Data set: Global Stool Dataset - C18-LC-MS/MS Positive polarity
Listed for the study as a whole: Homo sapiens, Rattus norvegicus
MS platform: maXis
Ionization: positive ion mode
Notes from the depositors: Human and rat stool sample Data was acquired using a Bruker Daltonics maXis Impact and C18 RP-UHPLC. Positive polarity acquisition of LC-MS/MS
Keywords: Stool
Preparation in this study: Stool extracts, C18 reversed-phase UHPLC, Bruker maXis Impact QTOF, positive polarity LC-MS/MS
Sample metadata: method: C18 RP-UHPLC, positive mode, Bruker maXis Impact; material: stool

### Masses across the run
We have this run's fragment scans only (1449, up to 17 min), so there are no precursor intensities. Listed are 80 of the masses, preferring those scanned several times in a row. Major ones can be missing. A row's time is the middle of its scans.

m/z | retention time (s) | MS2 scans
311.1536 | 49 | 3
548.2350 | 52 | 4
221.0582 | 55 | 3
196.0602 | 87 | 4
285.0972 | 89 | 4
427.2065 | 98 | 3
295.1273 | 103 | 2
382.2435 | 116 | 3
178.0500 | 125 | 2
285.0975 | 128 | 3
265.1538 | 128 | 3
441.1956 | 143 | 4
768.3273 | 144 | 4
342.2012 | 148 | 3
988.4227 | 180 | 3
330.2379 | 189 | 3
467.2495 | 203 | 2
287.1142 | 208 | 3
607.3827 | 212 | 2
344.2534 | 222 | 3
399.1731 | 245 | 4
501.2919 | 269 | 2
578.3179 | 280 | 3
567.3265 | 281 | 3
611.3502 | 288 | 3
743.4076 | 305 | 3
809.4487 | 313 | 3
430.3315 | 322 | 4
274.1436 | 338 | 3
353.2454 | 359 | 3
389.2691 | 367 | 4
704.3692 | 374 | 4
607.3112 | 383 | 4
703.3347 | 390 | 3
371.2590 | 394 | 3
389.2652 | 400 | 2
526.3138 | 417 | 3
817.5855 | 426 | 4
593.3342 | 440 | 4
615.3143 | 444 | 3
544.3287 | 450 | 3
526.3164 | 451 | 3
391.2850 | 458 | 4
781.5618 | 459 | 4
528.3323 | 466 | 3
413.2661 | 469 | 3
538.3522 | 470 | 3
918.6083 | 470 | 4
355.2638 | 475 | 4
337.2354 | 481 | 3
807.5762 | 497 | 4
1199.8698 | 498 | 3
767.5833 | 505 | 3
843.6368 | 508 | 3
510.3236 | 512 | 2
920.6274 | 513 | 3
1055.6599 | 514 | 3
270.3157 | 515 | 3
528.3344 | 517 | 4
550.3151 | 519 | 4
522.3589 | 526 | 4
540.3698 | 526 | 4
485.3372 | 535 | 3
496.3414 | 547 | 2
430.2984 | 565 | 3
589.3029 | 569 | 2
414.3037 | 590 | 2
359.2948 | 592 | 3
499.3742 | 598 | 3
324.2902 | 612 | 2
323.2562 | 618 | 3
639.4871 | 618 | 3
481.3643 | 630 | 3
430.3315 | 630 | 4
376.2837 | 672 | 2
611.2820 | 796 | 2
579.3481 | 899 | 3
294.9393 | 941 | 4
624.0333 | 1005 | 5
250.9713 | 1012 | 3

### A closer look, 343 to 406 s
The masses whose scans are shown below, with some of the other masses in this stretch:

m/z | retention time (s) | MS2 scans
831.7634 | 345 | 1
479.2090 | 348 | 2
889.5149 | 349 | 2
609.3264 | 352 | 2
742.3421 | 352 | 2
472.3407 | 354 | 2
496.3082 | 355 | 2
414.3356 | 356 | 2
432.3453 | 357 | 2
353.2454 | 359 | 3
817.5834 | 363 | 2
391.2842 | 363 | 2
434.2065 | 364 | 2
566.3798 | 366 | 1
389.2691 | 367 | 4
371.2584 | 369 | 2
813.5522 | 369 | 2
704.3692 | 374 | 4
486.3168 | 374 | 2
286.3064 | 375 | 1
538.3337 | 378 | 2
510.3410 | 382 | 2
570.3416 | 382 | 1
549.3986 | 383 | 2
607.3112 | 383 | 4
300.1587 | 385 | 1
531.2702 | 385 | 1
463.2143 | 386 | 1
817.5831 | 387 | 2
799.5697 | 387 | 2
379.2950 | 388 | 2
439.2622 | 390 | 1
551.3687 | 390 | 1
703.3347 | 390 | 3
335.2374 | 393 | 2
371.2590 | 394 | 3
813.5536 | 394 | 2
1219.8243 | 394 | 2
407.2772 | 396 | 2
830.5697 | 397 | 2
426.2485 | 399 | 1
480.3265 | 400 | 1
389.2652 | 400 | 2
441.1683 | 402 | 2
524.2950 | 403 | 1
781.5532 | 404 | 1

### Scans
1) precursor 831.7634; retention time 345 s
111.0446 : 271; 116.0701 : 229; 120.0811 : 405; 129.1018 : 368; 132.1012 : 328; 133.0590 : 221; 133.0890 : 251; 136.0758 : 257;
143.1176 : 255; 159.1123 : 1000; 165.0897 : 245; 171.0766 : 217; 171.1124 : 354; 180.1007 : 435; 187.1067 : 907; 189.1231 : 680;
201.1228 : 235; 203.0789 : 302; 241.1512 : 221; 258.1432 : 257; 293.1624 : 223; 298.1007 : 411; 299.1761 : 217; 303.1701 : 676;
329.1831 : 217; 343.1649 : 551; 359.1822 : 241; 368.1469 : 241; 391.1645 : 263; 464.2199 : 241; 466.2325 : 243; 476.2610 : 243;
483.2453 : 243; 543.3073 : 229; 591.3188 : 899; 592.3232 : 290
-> Fragments with one fitting formula: 120.0811 C8H10N+, 116.0701 C5H10NO2+. Possible markers: 120.0811 (phenylalanine immonium).

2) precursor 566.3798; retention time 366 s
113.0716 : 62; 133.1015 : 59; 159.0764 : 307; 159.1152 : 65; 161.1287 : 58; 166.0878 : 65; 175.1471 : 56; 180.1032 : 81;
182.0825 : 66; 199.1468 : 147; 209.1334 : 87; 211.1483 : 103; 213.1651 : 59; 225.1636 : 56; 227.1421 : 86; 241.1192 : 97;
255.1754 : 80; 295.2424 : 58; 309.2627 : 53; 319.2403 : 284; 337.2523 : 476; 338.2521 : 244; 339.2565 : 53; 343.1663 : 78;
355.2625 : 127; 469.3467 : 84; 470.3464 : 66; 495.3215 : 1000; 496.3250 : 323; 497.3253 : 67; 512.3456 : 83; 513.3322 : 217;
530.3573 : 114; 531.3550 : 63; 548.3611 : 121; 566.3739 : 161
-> Citrulline-CA, C30H51N3O7, [M+H]+, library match (level 2). SMILES CC(CCC(=O)NC(CCCNC(N)=O)C(=O)O)C1CCC2C3C(O)CC4CC(O)CCC4(C)C3CC(O)C12C.
Peaks: 566.3739: precursor; 530.3573: C30H48N3O5+; 513.3322: C30H45N2O5+; 512.3456: C30H46N3O4+; 495.3215: C30H43N2O4+; 470.3464: C26H48NO6+; 469.3467: C27H49O6+; 355.2625: C24H35O2+; 295.2424: C22H31+; 255.1754: C18H23O+; 227.1421: C16H19O+; 225.1636: C17H21+; 211.1483: C16H19+; 209.1334: C16H17+; 199.1468: C15H19+; 161.1287: C7H17N2O2+; 159.1152: C12H15+; 159.0764: C6H11N2O3+; 133.1015: C10H13+; 113.0716: C5H9N2O+

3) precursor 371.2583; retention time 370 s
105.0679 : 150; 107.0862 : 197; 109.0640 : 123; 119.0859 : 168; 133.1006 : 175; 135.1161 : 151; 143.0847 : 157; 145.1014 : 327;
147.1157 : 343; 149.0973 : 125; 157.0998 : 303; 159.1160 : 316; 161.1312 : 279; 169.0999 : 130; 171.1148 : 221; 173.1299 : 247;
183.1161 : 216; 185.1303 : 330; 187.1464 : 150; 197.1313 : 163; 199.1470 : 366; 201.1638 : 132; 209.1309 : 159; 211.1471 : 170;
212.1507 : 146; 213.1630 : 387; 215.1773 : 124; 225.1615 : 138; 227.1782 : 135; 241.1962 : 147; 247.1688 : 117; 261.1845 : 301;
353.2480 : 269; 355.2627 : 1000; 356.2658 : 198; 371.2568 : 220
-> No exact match. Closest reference: 6a,12a-Dihydroxylithocholic acid, CC(CCC(=O)O)C1CCC2C3CC(O)C4CC(O)CCC4(C)C3CC(O)C12C ([M+H-2H2O]+ 373.2737), shifted by -2.0157 (-H2). Ion formula C24H35O3+. The scaffold is a hypothesis.
Peaks: 371.2568: precursor; 353.2480: C24H33O2+; 261.1845: C17H25O2+; 247.1688: C16H23O2+; 241.1962: C18H25+; 227.1782: C17H23+; 225.1615: C17H21+; 215.1773: C16H23+; 213.1630: C16H21+; 211.1471: C16H19+; 209.1309: C16H17+; 201.1638: C15H21+; 199.1470: C15H19+; 197.1313: C15H17+; 187.1464: C14H19+; 185.1303: C14H17+; 183.1161: C14H15+; 171.1148: C13H15+; 169.0999: C13H13+; 161.1312: C12H17+; 159.1160: C12H15+; 157.0998: C12H13+; 147.1157: C11H15+; 145.1014: C11H13+; 143.0847: C11H11+; 135.1161: C10H15+; 133.1006: C10H13+; 119.0859: C9H11+; 107.0862: C8H11+; 105.0679: C8H9+

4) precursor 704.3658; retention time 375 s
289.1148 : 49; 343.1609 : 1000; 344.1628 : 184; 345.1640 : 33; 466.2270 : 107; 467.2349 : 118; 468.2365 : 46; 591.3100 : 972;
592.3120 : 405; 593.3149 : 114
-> Ranked ion formulas (unconfirmed): C37H54NO12+ 0.09.

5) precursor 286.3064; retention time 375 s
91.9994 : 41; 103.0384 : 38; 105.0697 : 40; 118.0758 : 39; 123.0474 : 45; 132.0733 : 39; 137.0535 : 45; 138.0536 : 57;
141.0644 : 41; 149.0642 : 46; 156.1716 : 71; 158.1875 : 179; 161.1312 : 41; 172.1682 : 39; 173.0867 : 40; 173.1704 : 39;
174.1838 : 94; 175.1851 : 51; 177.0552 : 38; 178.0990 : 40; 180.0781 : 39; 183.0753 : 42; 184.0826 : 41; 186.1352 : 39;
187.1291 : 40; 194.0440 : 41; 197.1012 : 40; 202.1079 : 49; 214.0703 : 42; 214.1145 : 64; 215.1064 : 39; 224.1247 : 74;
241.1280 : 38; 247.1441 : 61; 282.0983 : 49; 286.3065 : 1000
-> Fragments with one fitting formula: 174.1838 C10H24NO+.

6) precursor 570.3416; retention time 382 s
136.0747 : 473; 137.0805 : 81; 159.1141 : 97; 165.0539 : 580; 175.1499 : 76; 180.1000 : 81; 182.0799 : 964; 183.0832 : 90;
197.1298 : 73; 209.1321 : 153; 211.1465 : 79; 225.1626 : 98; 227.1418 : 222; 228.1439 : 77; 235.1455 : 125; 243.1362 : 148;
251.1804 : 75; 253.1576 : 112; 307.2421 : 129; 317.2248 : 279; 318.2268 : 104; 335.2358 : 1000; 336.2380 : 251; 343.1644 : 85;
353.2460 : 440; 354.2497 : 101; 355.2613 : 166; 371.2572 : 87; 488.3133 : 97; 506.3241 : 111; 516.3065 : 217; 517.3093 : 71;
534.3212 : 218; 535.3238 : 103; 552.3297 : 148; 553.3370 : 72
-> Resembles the [M+H]+ spectrum of Tyr-aMCA (CC(CCC(=O)NC(Cc1ccc(O)cc1)C(=O)O)C1CCC2C3C(O)C(O)C4CC(O)CCC4(C)C3CCC12C, m/z 572.3582); the precursor differs by -H2. Formula C33H47NO7, [M+H]+. The link is tentative.
Peaks: 534.3212: C33H44NO5+; 516.3065: C33H42NO4+; 488.3133: C32H42NO3+; 355.2613: C24H35O2+; 353.2460: C24H33O2+; 335.2358: C24H31O+; 317.2248: C24H29+; 307.2421: C23H31+; 253.1576: C18H21O+; 235.1455: C18H19+; 227.1418: C16H19O+; 225.1626: C17H21+; 211.1465: C16H19+; 209.1321: C16H17+; 197.1298: C15H17+; 182.0799: C9H12NO3+; 165.0539: C9H9O3+; 136.0747: C8H10NO+

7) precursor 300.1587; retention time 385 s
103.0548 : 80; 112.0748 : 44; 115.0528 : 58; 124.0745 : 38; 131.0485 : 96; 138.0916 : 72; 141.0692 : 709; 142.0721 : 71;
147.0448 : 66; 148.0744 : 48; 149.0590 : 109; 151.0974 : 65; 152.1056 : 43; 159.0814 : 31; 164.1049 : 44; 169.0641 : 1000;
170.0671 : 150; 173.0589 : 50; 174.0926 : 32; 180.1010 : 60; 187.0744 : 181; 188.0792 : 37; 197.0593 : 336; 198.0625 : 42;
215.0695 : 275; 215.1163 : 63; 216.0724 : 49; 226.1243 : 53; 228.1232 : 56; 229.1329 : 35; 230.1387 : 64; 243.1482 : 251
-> Composition C18H22NO3+; not identified further. (p = 1.00).
Peaks: 215.0695: C13H11O3+; 197.0593: C13H9O2+; 187.0744: C12H11O2+; 180.1010: C10H14NO2+; 173.0589: C11H9O2+; 169.0641: C12H9O+; 164.1049: C10H14NO+; 152.1056: C9H14NO+; 149.0590: C9H9O2+; 148.0744: C9H10NO+; 147.0448: C9H7O2+; 141.0692: C11H9+; 138.0916: C8H12NO+; 131.0485: C9H7O+; 115.0528: C9H7+; 112.0748: C6H10NO+; 103.0548: C8H7+

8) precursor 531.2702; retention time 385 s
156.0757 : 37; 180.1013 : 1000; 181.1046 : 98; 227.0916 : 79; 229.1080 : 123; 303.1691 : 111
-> Composition C28H44KO7+; not identified further. This ion alone may not settle the call. Some main peaks are unassigned, so the spectrum may be mixed.

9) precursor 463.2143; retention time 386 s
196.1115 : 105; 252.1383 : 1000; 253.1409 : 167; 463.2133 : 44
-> [M+H]+ of C28H31ClN2O2: desmethyl loperamide, CNC(=O)C(CCN1CCC(O)(c2ccc(Cl)cc2)CC1)(c1ccccc1)c1ccccc1. (p = 0.99). Likely class: Benzene and substituted derivatives.
Chance of each structure for C28H31ClN2O2 [M+H]+: 0.99 desmethyl loperamide, CNC(=O)C(CCN1CCC(O)(c2ccc(Cl)cc2)CC1)(c1ccccc1)c1ccccc1; 0.01 something else
Peaks: 463.2133: precursor; 252.1383: C17H18NO+; 196.1115: C14H14N+

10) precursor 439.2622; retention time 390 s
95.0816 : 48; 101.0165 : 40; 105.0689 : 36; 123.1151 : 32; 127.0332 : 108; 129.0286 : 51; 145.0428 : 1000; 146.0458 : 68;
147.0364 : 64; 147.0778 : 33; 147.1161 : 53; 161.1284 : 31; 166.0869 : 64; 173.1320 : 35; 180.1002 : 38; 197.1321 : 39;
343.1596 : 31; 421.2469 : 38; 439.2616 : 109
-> Ranked ion formulas (unconfirmed): C23H39N2O4S+ 0.24.

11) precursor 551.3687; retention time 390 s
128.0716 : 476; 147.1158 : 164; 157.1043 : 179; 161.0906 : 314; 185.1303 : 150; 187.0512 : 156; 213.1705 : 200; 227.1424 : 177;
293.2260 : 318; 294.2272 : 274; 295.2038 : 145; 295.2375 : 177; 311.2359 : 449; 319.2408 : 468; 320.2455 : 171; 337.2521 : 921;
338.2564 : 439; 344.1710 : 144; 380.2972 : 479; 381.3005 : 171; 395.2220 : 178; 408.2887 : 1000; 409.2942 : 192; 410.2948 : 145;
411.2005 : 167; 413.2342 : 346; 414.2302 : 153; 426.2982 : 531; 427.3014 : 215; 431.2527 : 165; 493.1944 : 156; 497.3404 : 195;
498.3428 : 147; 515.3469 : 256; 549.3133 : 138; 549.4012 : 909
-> Composition C30H51N2O7+; not identified further. (p = 0.96). Likely class: Steroids and steroid derivatives.
Chance of each structure for C30H50N2O7 [M+H]+: 0.21 CC(CCC(=O)NCCC(=O)NCCC(=O)O)C1CCC2C3C(O)CC4CC(O)CCC4(C)C3CC(O)C12C; 0.06 CCOC(=O)CNC(=O)CNC(=O)CCC(C)C1CCC2C3C(O)CC4CC(O)CCC4(C)C3CC(O)C12C (in silico); 0.06 COC(=O)CCC(C)C1CCC2C3C(O)CC4CC(NC(=O)C(N)CCC(=O)O)CCC4(C)C3CC(O)C12C; 0.05 CC(CCC(=O)NC(CCCCN=O)C(=O)O)C1CCC2C3C(O)CC4CC(O)CCC4(C)C3CC(O)C12C; 0.62 something else
Peaks: 515.3469: C30H47N2O5+; 498.3428: C27H48NO7+; 426.2982: C27H40NO3+; 408.2887: C27H38NO2+; 380.2972: C19H42NO6+; 344.1710: C16H26NO7+; 311.2359: C22H31O+; 295.2375: C17H31N2O2+; 295.2038: C21H27O+; 294.2272: C14H32NO5+; 293.2260: C22H29+; 227.1424: C16H19O+; 187.0512: C10H7N2O2+; 185.1303: C14H17+; 161.0906: C6H13N2O3+; 147.1158: C11H15+; 128.0716: C6H10NO2+

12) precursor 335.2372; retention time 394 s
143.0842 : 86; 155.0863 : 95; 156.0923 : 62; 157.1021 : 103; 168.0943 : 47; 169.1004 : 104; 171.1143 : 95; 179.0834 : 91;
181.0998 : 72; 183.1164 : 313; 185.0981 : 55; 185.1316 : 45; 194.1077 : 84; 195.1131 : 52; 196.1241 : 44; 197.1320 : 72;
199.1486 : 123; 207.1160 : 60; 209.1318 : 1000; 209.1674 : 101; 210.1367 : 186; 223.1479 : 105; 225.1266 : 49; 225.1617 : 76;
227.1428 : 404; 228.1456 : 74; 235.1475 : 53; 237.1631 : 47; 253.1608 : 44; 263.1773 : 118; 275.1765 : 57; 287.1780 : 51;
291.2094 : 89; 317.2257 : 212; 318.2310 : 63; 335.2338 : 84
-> Composition C24H31O+; not identified further. Possibly formed in the source. (p = 0.90).
Peaks: 335.2338: precursor; 317.2257: C24H29+; 291.2094: C22H27+; 287.1780: C22H23+; 275.1765: C21H23+; 263.1773: C20H23+; 237.1631: C18H21+; 235.1475: C18H19+; 227.1428: C16H19O+; 225.1617: C17H21+; 225.1266: C16H17O+; 223.1479: C17H19+; 209.1318: C16H17+; 207.1160: C16H15+; 199.1486: C15H19+; 197.1320: C15H17+; 185.1316: C14H17+; 183.1164: C14H15+; 181.0998: C14H13+; 179.0834: C14H11+; 169.1004: C13H13+; 157.1021: C12H13+; 155.0863: C12H11+; 143.0842: C11H11+

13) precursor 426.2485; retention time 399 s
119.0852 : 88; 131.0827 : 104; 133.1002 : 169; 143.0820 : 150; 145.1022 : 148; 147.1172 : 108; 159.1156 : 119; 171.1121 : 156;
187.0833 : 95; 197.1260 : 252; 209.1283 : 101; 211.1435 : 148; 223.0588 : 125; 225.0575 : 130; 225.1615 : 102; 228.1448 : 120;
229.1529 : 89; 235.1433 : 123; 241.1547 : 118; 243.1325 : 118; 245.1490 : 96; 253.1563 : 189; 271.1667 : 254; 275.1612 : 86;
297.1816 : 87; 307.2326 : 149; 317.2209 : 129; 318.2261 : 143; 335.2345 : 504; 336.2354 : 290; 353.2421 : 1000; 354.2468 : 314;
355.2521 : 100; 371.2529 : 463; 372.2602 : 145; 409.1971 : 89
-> Fragments with one fitting formula: 147.1172 C11H15+, 119.0852 C9H11+.

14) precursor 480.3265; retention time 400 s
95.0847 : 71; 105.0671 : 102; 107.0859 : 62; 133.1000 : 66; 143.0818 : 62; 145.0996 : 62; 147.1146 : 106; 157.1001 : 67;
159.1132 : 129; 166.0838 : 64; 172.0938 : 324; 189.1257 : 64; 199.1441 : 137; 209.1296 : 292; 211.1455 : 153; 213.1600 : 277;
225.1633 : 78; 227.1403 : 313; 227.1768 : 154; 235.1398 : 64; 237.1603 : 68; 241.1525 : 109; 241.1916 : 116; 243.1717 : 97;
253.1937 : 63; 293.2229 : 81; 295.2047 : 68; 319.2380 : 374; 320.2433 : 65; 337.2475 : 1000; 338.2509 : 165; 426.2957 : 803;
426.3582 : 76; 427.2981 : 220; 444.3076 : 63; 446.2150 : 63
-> Ala-CA, CC(NC(=O)CCC(C)C1CCC2C3C(O)CC4CC(O)CCC4(C)C3CC(O)C12C)C(=O)O or a close isomer (C27H45NO6, [M+H]+). (p = 0.91).
Chance of each structure for C27H45NO6 [M+H]+: 0.17 Ala-CA, CC(NC(=O)CCC(C)C1CCC2C3C(O)CC4CC(O)CCC4(C)C3CC(O)C12C)C(=O)O; 0.03 CC(CCC(=O)NCCC(=O)O)C1CCC2C3C(O)CC4CC(O)CCC4(C)C3CC(O)C12C; 0.80 something else
Peaks: 444.3076: C27H42NO4+; 319.2380: C24H31+; 253.1937: C19H25+; 243.1717: C17H23O+; 227.1768: C17H23+; 227.1403: C16H19O+; 225.1633: C17H21+; 211.1455: C16H19+; 209.1296: C16H17+; 189.1257: C13H17O+; 157.1001: C12H13+; 145.0996: C11H13+; 133.1000: C10H13+; 107.0859: C8H11+; 95.0847: C7H11+

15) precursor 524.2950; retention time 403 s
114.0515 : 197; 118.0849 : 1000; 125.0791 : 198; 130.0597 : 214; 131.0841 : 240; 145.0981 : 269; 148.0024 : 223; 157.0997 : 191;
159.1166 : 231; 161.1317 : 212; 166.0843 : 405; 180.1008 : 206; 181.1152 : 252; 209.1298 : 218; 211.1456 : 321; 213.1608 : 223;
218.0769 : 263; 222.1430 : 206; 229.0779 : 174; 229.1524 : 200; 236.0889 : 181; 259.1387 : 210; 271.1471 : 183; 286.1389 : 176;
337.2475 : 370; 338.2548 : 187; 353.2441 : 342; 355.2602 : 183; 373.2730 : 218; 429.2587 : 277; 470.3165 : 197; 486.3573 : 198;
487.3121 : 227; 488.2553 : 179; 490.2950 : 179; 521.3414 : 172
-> Fragments with one fitting formula: 159.1166 C12H15+, 118.0849 C5H12NO2+.

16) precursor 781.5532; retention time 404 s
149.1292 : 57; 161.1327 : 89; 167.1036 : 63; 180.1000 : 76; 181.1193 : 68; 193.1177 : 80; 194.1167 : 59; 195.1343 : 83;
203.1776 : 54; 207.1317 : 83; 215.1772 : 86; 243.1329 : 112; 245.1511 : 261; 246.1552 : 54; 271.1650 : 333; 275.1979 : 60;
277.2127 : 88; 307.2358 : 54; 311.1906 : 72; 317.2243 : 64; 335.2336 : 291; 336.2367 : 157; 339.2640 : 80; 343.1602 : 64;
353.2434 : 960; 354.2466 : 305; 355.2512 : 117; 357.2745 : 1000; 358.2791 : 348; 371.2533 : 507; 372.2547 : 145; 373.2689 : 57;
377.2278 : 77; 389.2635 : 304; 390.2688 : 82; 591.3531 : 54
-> C48H77O8+; most likely C48H76O8 as [M+H]+. No structure assigned. (p = 0.73). Likely class: Steroids and steroid derivatives.
Chance of each structure for C48H76O8 [M+H]+: 0.10 CC(CCC(=O)O)C1CCC2C3C(O)CC4CC(OC(=O)CCC(C)C5CCC6C7C(=O)CC8CC(O)CCC8(C)C7CC(O)C56C)CCC4(C)C3CCC12C (in silico); 0.06 CC(CCC(=O)OC1CCC2(C)C(C1)CC(O)C1C2CCC2(C)C(C(C)CCC(=O)O)CCC12)C1CCC2C3C(=O)C(O)C4CC(O)CCC4(C)C3CCC12C (in silico); 0.84 something else
Peaks: 389.2635: C24H37O4+; 373.2689: C24H37O3+; 371.2533: C24H35O3+; 357.2745: C24H37O2+; 353.2434: C24H33O2+; 339.2640: C24H35O+; 335.2336: C24H31O+; 317.2243: C24H29+; 277.2127: C18H29O2+; 275.1979: C18H27O2+; 245.1511: C16H21O2+; 215.1772: C16H23+; 203.1776: C15H23+; 161.1327: C12H17+

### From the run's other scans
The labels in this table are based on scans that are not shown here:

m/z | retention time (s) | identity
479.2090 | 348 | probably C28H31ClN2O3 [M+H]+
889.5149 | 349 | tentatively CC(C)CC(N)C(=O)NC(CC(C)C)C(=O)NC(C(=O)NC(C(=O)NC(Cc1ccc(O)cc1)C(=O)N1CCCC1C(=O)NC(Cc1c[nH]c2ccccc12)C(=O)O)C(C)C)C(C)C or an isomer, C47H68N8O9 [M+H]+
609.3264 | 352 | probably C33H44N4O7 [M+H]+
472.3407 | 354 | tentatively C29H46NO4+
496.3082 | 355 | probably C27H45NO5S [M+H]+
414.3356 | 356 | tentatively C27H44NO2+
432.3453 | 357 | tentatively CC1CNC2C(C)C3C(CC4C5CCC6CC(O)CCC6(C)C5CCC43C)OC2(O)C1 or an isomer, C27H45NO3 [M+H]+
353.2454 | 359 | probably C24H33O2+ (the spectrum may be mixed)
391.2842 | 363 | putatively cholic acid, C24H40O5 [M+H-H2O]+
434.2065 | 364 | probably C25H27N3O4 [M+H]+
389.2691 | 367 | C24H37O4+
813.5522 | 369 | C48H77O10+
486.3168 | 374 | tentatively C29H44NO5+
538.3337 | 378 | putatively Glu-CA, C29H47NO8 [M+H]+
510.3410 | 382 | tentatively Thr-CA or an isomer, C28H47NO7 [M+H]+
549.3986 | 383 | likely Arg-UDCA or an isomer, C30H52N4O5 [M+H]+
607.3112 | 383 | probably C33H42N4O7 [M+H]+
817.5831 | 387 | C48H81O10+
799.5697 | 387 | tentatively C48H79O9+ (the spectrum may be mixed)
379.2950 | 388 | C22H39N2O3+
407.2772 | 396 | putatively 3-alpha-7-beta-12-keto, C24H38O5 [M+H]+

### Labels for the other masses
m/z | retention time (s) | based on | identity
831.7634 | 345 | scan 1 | unknown
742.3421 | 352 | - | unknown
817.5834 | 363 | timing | probably [2M+H]+ of the molecule that gives 391.2842 (putatively cholic acid)
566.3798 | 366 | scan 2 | putatively Citrulline-CA, C30H51N3O7 [M+H]+
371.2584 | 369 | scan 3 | C24H35O3+
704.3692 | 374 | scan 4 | unknown
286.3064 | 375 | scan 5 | unknown
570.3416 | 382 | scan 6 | probably C33H47NO7 [M+H]+
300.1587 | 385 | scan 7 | C18H22NO3+
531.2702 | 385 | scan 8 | probably C28H44KO7+ (the spectrum may be mixed)
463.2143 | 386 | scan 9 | desmethyl loperamide, C28H31ClN2O2 [M+H]+
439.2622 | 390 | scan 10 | unknown
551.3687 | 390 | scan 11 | C30H51N2O7+
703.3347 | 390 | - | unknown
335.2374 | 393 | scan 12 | C24H31O+
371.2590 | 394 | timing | probably [M+H-2H2O]+ of the molecule that gives 407.2772 (putatively 3-alpha-7-beta-12-keto)
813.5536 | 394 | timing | probably [2M+H]+ of the molecule that gives 407.2772 (putatively 3-alpha-7-beta-12-keto)
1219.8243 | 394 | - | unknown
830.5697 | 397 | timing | probably [2M+NH4]+ of the molecule that gives 407.2772 (putatively 3-alpha-7-beta-12-keto)
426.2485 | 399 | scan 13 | unknown
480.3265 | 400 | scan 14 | Ala-CA or an isomer, C27H45NO6 [M+H]+
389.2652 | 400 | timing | probably [M+H-H2O]+ of the molecule that gives 407.2772 (putatively 3-alpha-7-beta-12-keto)
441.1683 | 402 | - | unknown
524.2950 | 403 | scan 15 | unknown
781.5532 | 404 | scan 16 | probably C48H76O8 [M+H]+

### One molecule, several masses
- At 363 s, 2 masses probably come from one molecule, putatively cholic acid (C24H40O5): 391.2842 [M+H-H2O]+ and 817.5834 [2M+H]+.
- At 396 s, 5 masses probably come from one molecule, putatively 3-alpha-7-beta-12-keto (C24H38O5): 407.2772 [M+H]+, 389.2652 [M+H-H2O]+, 371.2590 [M+H-2H2O]+, 813.5536 [2M+H]+ and 830.5697 [2M+NH4]+.